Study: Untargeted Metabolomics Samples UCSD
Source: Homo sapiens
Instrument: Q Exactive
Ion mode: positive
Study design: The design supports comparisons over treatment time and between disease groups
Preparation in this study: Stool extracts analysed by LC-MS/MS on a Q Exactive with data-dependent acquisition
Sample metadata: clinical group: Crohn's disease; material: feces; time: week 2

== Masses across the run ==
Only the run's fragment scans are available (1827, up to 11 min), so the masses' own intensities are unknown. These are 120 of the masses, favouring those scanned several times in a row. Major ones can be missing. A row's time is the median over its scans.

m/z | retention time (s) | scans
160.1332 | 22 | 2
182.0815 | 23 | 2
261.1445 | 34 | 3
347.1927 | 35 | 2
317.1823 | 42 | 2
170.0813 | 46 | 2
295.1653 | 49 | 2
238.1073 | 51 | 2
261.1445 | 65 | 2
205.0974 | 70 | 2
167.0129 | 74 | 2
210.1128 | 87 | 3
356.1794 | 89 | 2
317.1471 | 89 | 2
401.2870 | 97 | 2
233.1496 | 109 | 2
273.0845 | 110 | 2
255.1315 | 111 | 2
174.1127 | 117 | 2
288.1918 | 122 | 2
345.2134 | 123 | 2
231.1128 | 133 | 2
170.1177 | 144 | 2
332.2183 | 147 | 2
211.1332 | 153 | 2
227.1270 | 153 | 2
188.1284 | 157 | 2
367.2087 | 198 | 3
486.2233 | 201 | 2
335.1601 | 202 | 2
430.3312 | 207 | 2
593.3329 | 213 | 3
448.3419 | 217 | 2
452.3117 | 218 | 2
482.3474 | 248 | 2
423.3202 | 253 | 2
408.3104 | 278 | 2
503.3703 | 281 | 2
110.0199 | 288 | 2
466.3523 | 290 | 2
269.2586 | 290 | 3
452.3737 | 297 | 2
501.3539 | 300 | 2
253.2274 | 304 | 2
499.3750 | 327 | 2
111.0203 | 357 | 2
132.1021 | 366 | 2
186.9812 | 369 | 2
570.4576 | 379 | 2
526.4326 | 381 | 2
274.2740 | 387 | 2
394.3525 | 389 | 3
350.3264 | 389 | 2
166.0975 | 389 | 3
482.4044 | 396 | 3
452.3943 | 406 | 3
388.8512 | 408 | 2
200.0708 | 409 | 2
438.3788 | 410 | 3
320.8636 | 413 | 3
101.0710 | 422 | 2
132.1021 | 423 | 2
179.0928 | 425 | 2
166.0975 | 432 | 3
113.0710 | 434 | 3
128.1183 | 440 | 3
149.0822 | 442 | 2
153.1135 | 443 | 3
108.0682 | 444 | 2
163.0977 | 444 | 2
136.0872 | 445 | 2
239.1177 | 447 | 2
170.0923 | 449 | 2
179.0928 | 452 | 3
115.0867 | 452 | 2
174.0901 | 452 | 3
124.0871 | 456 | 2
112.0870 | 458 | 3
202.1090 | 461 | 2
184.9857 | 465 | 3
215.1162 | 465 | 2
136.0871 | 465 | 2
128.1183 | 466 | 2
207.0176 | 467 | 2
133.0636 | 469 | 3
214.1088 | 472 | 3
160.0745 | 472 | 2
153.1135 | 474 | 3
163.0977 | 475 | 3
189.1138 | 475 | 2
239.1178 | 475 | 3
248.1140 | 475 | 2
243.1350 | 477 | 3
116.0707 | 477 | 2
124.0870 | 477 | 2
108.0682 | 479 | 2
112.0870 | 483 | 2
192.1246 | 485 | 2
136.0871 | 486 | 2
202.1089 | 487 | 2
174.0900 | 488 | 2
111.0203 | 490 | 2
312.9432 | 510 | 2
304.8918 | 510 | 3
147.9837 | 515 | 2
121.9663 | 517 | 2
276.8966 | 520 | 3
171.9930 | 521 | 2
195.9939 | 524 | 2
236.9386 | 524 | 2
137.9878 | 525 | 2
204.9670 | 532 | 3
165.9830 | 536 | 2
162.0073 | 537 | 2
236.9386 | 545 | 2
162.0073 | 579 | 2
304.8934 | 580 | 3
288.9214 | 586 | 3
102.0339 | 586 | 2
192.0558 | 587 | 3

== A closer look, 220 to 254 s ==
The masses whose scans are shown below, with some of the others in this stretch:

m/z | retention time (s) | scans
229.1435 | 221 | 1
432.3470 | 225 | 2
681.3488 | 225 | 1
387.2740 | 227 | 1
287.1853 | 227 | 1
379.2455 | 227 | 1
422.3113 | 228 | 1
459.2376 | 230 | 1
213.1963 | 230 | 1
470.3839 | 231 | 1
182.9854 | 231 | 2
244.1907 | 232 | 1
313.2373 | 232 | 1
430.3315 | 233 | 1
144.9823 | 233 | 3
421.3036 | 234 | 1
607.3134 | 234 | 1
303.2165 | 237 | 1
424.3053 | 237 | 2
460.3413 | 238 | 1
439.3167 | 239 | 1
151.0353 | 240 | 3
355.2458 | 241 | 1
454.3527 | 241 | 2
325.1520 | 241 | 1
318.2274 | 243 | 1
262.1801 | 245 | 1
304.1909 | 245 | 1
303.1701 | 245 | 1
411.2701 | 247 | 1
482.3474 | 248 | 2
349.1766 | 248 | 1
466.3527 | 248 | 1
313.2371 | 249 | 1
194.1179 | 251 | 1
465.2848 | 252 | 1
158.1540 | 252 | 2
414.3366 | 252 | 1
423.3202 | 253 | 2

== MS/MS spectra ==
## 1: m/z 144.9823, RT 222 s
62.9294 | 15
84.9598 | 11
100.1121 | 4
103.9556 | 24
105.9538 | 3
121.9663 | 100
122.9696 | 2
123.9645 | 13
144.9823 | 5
Likely inorganic or metal-containing ion. Estimated probability 0.80.

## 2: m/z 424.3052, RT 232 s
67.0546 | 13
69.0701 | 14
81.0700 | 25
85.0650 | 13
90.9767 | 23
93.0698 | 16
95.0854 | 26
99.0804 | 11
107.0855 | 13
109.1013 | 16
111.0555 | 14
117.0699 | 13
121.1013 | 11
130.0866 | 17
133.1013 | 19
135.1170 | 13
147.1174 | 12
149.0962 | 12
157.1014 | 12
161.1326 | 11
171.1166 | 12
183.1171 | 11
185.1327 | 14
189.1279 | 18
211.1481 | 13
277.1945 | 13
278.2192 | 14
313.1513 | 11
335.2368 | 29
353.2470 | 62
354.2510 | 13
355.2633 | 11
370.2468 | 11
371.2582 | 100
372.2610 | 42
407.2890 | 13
C24H42NO5+; most likely C24H38O5 as [M+NH4]+. No structure assigned. Estimated probability 0.86.
Possible structures for C24H38O5 [M+NH4]+ (probability):
3-alpha-7-beta-12-keto, CC(CCC(=O)O)C1CCC2C3C(O)CC4CC(O)CCC4(C)C3CC(=O)C12C, p=33%
CC(CCC(=O)O)C1CCC2C3C(O)C(=O)C4CC(O)CCC4(C)C3CCC12C, p=5%
CC(CCC(=O)O)C1CCC2C3CCC4CC(O)CC(=O)C4(C)C3CC(O)C12C, p=5%
CC(CCC(=O)O)C1CCC2C3CCC4CC(O)CCC4(C)C3CC(=O)OC12C, p=5%
CC(CCC(=O)O)C1CCC2C3C(O)CC4CC(O)CCC4(C)C3C(=O)CC12C, p=4%
not listed, p=48%
Peak assignments:
371.2582: C24H35O3+
353.2470: C24H33O2+
335.2368: C24H31O+
277.1945: C21H25+
211.1481: C16H19+
189.1279: C13H17O+
185.1327: C14H17+
183.1171: C14H15+
171.1166: C13H15+
161.1326: C12H17+
157.1014: C12H13+
149.0962: C10H13O+
147.1174: C11H15+
135.1170: C10H15+
133.1013: C10H13+
121.1013: C9H13+
117.0699: C9H9+
109.1013: C8H13+
107.0855: C8H11+
99.0804: C6H11O+
95.0854: C7H11+
93.0698: C7H9+
85.0650: C5H9O+
81.0700: C6H9+
69.0701: C5H9+
67.0546: C5H7+

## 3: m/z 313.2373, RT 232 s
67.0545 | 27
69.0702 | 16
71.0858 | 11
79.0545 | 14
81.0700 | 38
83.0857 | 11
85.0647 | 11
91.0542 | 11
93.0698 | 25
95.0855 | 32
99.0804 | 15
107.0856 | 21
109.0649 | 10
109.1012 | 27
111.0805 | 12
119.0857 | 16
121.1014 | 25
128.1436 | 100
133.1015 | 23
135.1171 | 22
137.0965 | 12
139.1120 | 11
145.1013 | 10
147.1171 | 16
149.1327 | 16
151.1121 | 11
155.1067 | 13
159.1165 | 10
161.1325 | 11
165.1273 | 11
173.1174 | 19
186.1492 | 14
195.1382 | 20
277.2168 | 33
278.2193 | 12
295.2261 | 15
C18H33O4+; most likely C18H32O4 as [M+H]+. No structure assigned. Estimated probability 0.76.
Peak assignments:
295.2261: C18H31O3+
277.2168: C18H29O2+
195.1382: C12H19O2+
173.1174: C9H17O3+
165.1273: C11H17O+
161.1325: C12H17+
159.1165: C12H15+
155.1067: C9H15O2+
151.1121: C10H15O+
149.1327: C11H17+
147.1171: C11H15+
145.1013: C11H13+
139.1120: C9H15O+
137.0965: C9H13O+
135.1171: C10H15+
133.1015: C10H13+
121.1014: C9H13+
119.0857: C9H11+
111.0805: C7H11O+
109.1012: C8H13+
109.0649: C7H9O+
107.0856: C8H11+
99.0804: C6H11O+
95.0855: C7H11+
93.0698: C7H9+
91.0542: C7H7+
85.0647: C5H9O+
83.0857: C6H11+
81.0700: C6H9+
79.0545: C6H7+
71.0858: C5H11+
69.0702: C5H9+
67.0545: C5H7+

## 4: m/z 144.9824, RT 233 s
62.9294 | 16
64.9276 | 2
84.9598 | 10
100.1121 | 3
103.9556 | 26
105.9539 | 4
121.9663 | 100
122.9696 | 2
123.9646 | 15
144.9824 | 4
Likely inorganic or metal-containing ion. Estimated probability 0.80.

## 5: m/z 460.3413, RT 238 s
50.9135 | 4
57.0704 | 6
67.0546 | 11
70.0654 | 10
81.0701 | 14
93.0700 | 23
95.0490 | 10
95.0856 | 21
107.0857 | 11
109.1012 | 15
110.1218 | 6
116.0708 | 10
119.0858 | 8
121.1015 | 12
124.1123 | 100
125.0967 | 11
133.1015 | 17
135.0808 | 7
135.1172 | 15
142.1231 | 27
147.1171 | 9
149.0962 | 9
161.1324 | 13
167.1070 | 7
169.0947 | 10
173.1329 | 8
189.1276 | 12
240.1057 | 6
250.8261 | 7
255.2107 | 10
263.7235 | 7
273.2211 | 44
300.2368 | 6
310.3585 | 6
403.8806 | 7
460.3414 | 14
Tentative composition C28H46NO4+. Estimated probability 0.55.
Peak assignments:
460.3414: precursor
273.2211: C19H29O+
255.2107: C19H27+
189.1276: C13H17O+
173.1329: C13H17+
167.1070: C10H15O2+
161.1324: C12H17+
149.0962: C10H13O+
147.1171: C11H15+
142.1231: C8H16NO+
135.1172: C10H15+
135.0808: C9H11O+
133.1015: C10H13+
125.0967: C8H13O+
124.1123: C8H14N+
121.1015: C9H13+
119.0858: C9H11+
116.0708: C5H10NO2+
109.1012: C8H13+
107.0857: C8H11+
95.0856: C7H11+
95.0490: C6H7O+
93.0700: C7H9+
81.0701: C6H9+
70.0654: C4H8N+
67.0546: C5H7+
57.0704: C4H9+

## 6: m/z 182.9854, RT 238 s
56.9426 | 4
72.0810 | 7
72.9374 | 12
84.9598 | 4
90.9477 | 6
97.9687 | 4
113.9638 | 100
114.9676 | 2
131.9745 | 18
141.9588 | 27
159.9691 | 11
Likely inorganic or metal-containing ion. Estimated probability 0.80.

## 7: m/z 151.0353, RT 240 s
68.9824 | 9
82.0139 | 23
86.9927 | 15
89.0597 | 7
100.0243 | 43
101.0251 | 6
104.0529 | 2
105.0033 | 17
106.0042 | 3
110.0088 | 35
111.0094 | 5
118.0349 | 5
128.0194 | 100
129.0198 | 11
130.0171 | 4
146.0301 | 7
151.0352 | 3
Reads as magnesium adduct ion (MgC5H7N2O2+). Estimated probability 0.79.

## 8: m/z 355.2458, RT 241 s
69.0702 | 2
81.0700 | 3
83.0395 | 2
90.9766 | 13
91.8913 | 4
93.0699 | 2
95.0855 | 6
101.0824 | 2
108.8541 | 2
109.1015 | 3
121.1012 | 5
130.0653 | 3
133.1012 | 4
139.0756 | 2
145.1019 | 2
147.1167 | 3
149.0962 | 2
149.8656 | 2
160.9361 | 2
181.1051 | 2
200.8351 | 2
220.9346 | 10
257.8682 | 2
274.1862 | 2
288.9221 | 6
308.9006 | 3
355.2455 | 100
Fragments with one fitting formula: 149.0962 C10H13O+, 147.1167 C11H15+, 139.0756 C8H11O2+, 133.1012 C10H13+, 130.0653 C9H8N+, 121.1012 C9H13+, 109.1015 C8H13+, 101.0824 C3H9N4+, 95.0855 C7H11+, 93.0699 C7H9+, 81.0700 C6H9+, 69.0702 C5H9+. Possible markers: 130.0653 (indole methylene).

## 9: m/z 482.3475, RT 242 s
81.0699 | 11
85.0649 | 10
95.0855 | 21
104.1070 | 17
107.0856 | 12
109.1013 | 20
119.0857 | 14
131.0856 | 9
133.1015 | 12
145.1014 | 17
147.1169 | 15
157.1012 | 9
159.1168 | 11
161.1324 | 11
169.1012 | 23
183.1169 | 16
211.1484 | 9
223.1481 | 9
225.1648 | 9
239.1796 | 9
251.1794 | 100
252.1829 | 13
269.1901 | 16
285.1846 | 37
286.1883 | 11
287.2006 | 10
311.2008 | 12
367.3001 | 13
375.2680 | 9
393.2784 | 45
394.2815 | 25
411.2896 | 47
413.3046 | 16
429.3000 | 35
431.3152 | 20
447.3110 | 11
C27H48NO6+; most likely C27H44O6 as [M+NH4]+. No structure assigned. Estimated probability 0.94.
Peak assignments:
447.3110: C27H43O5+
429.3000: C27H41O4+
411.2896: C27H39O3+
393.2784: C27H37O2+
367.3001: C26H39O+
251.1794: C19H23+
239.1796: C18H23+
225.1648: C17H21+
223.1481: C17H19+
211.1484: C16H19+
183.1169: C14H15+
169.1012: C13H13+
161.1324: C12H17+
159.1168: C12H15+
157.1012: C12H13+
147.1169: C11H15+
145.1014: C11H13+
133.1015: C10H13+
131.0856: C10H11+
119.0857: C9H11+
109.1013: C8H13+
107.0856: C8H11+
95.0855: C7H11+
85.0649: C5H9O+
81.0699: C6H9+

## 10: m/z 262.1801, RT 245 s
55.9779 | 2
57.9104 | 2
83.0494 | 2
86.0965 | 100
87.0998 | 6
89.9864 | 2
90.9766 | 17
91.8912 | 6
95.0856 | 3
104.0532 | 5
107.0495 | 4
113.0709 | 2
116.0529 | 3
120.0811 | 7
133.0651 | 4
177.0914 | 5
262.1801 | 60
C16H24NO2+; most likely C16H23NO2 as [M+H]+. No structure assigned. Estimated probability 0.86.
Possible structures for C16H23NO2 [M+H]+ (probability):
O=C(CCCCc1ccc(O)cc1)N1CCCCC1 (in silico), p=20%
not listed, p=80%
Peak assignments:
262.1801: precursor
177.0914: C11H13O2+
120.0811: C8H10N+
107.0495: C7H7O+
86.0965: C5H12N+

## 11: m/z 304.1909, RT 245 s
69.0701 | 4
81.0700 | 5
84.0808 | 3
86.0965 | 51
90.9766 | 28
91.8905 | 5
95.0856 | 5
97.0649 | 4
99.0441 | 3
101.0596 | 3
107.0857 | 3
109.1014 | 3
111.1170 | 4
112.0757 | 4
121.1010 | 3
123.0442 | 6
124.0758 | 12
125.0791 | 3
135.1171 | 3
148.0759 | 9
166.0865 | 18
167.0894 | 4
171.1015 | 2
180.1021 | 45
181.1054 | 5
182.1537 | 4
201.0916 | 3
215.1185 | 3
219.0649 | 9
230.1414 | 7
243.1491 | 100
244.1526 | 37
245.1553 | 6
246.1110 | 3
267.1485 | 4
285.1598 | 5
Ion formula C18H26NO3+; adduct and structure open.

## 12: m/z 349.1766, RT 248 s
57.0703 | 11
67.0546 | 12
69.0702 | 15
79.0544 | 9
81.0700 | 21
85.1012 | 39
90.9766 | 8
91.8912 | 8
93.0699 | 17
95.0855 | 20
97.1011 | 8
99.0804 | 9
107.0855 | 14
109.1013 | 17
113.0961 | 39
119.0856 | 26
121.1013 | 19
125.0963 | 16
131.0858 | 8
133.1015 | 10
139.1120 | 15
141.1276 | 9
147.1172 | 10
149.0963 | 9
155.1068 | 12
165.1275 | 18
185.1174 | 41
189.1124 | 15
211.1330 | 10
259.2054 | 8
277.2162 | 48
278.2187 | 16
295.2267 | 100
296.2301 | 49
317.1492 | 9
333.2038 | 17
Fragments with one fitting formula: 165.1275 C11H17O+, 155.1068 C9H15O2+, 149.0963 C10H13O+, 147.1172 C11H15+, 141.1276 C9H17O+, 139.1120 C9H15O+, 133.1015 C10H13+, 131.0858 C10H11+, 125.0963 C8H13O+, 121.1013 C9H13+, 119.0856 C9H11+, 113.0961 C7H13O+, 109.1013 C8H13+, 107.0855 C8H11+, 99.0804 C6H11O+, 97.1011 C7H13+, 95.0855 C7H11+, 93.0699 C7H9+, 85.1012 C6H13+, 81.0700 C6H9+, 79.0544 C6H7+, 69.0702 C5H9+, 67.0546 C5H7+, 57.0703 C4H9+.

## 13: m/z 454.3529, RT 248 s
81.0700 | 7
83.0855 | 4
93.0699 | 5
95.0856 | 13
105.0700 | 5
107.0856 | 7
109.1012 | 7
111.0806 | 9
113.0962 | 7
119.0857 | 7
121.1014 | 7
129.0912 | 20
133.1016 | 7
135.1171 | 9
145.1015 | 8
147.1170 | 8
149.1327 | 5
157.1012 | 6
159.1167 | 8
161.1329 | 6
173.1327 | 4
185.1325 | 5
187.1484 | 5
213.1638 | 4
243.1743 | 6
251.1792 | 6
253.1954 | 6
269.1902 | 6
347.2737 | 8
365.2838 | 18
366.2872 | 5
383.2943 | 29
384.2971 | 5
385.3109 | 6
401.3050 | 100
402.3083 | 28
C26H48NO5+; most likely C26H44O5 as [M+NH4]+. No structure assigned. Estimated probability 0.93. Class: Steroids and steroid derivatives.
Peak assignments:
401.3050: C26H41O3+
383.2943: C26H39O2+
365.2838: C26H37O+
243.1743: C17H23O+
213.1638: C16H21+
187.1484: C14H19+
185.1325: C14H17+
173.1327: C13H17+
161.1329: C12H17+
159.1167: C12H15+
157.1012: C12H13+
149.1327: C11H17+
147.1170: C11H15+
145.1015: C11H13+
135.1171: C10H15+
133.1016: C10H13+
129.0912: C7H13O2+
121.1014: C9H13+
119.0857: C9H11+
113.0962: C7H13O+
111.0806: C7H11O+
109.1012: C8H13+
107.0856: C8H11+
105.0700: C8H9+
95.0856: C7H11+
93.0699: C7H9+
83.0855: C6H11+
81.0700: C6H9+

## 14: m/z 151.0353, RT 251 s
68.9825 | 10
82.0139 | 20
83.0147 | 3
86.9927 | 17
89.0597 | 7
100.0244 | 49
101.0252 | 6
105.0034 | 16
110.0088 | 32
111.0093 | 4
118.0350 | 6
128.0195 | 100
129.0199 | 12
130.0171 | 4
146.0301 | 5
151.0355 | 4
Reads as magnesium adduct ion (MgC5H7N2O2+). Estimated probability 0.79.

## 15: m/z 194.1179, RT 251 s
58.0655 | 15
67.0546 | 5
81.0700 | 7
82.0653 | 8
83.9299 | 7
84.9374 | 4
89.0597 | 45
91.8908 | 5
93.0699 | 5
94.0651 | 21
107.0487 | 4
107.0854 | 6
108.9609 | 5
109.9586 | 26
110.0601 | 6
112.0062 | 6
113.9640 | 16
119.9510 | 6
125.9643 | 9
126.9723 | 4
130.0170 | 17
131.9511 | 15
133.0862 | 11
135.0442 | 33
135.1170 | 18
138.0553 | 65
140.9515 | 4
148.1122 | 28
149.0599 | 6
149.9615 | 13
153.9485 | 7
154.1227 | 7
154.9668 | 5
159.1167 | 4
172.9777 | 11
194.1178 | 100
C11H16NO2+; most likely C11H15NO2 as [M+H]+. No structure assigned. Estimated probability 0.73.
Peak assignments:
194.1178: precursor
149.0599: C9H9O2+
148.1122: C10H14N+
138.0553: C7H8NO2+
135.1170: C10H15+
135.0442: C8H7O2+
110.0601: C6H8NO+
107.0854: C8H11+
107.0487: C7H7O+
94.0651: C6H8N+
93.0699: C7H9+
82.0653: C5H8N+
81.0700: C6H9+
67.0546: C5H7+
58.0655: C3H8N+

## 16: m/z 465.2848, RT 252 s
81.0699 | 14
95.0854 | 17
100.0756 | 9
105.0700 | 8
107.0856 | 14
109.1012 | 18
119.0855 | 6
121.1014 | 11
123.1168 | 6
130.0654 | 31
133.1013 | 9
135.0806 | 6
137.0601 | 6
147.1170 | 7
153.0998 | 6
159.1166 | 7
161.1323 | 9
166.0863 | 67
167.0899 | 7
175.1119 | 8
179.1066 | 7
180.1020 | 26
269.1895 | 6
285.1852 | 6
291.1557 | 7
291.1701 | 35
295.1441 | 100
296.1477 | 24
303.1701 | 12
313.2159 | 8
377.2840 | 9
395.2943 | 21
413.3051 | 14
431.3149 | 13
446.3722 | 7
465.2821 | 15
Fragments with one fitting formula: 161.1323 C12H17+, 159.1166 C12H15+, 147.1170 C11H15+, 137.0601 C8H9O2+, 135.0806 C9H11O+, 133.1013 C10H13+, 130.0654 C9H8N+, 123.1168 C9H15+, 121.1014 C9H13+, 119.0855 C9H11+, 109.1012 C8H13+, 107.0856 C8H11+, 105.0700 C8H9+, 100.0756 C5H10NO+, 95.0854 C7H11+, 81.0699 C6H9+. Possible markers: 130.0654 (indole methylene).

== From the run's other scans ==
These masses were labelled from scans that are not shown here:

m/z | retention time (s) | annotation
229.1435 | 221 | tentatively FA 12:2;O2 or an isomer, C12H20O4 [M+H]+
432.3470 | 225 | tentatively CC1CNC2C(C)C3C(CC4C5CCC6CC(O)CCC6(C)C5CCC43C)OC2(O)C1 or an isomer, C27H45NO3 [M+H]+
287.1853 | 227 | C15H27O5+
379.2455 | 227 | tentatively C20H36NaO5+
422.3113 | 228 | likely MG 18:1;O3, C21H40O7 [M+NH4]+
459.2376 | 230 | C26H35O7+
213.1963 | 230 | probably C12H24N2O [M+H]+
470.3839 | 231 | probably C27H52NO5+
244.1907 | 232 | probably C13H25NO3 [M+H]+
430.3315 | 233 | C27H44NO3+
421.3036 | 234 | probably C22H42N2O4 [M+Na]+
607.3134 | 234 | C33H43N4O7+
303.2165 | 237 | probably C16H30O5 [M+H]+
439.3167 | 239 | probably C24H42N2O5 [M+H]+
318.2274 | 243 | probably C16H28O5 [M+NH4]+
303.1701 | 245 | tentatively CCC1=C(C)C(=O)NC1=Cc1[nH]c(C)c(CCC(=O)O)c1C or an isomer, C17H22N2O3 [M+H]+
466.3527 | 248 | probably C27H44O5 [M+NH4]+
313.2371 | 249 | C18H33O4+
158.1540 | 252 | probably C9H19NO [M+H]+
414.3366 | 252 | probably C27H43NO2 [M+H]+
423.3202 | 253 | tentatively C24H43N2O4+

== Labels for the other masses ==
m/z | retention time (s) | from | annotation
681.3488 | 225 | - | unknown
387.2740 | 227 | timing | probably [M+H-H2O]+ of the molecule that gives 422.3113 (likely MG 18:1;O3)
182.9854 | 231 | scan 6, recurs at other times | probably an inorganic or metal-containing ion (perhaps background, or a peak's tail)
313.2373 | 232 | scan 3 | probably C18H32O4 [M+H]+
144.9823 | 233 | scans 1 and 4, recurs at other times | probably an inorganic or metal-containing ion (perhaps background, or a peak's tail)
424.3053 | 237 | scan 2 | probably C24H38O5 [M+NH4]+
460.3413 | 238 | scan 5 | tentatively C28H46NO4+
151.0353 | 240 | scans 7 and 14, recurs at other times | probably a magnesium adduct ion (perhaps background, or a peak's tail)
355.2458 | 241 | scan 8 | unknown
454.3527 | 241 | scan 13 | probably C26H44O5 [M+NH4]+
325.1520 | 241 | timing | probably [M+Na]+ of the molecule that gives 303.1701 (tentatively CCC1=C(C)C(=O)NC1=Cc1[nH]c(C)c(CCC(=O)O)c1C or an isomer)
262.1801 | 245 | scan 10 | probably C16H23NO2 [M+H]+
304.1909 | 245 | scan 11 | probably C18H26NO3+
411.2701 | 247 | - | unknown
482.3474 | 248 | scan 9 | probably C27H44O6 [M+NH4]+
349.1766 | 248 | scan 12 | unknown
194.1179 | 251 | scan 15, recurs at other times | probably C11H15NO2 [M+H]+ (perhaps background, or a peak's tail)
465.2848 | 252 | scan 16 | unknown

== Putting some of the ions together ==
- At 228 s, 2 masses probably come from one molecule, likely MG 18:1;O3 (C21H40O7): 422.3113 [M+NH4]+ and 387.2740 [M+H-H2O]+.
- At 245 s, 2 masses probably come from one molecule, tentatively CCC1=C(C)C(=O)NC1=Cc1[nH]c(C)c(CCC(=O)O)c1C or an isomer (C17H22N2O3): 303.1701 [M+H]+ and 325.1520 [M+Na]+.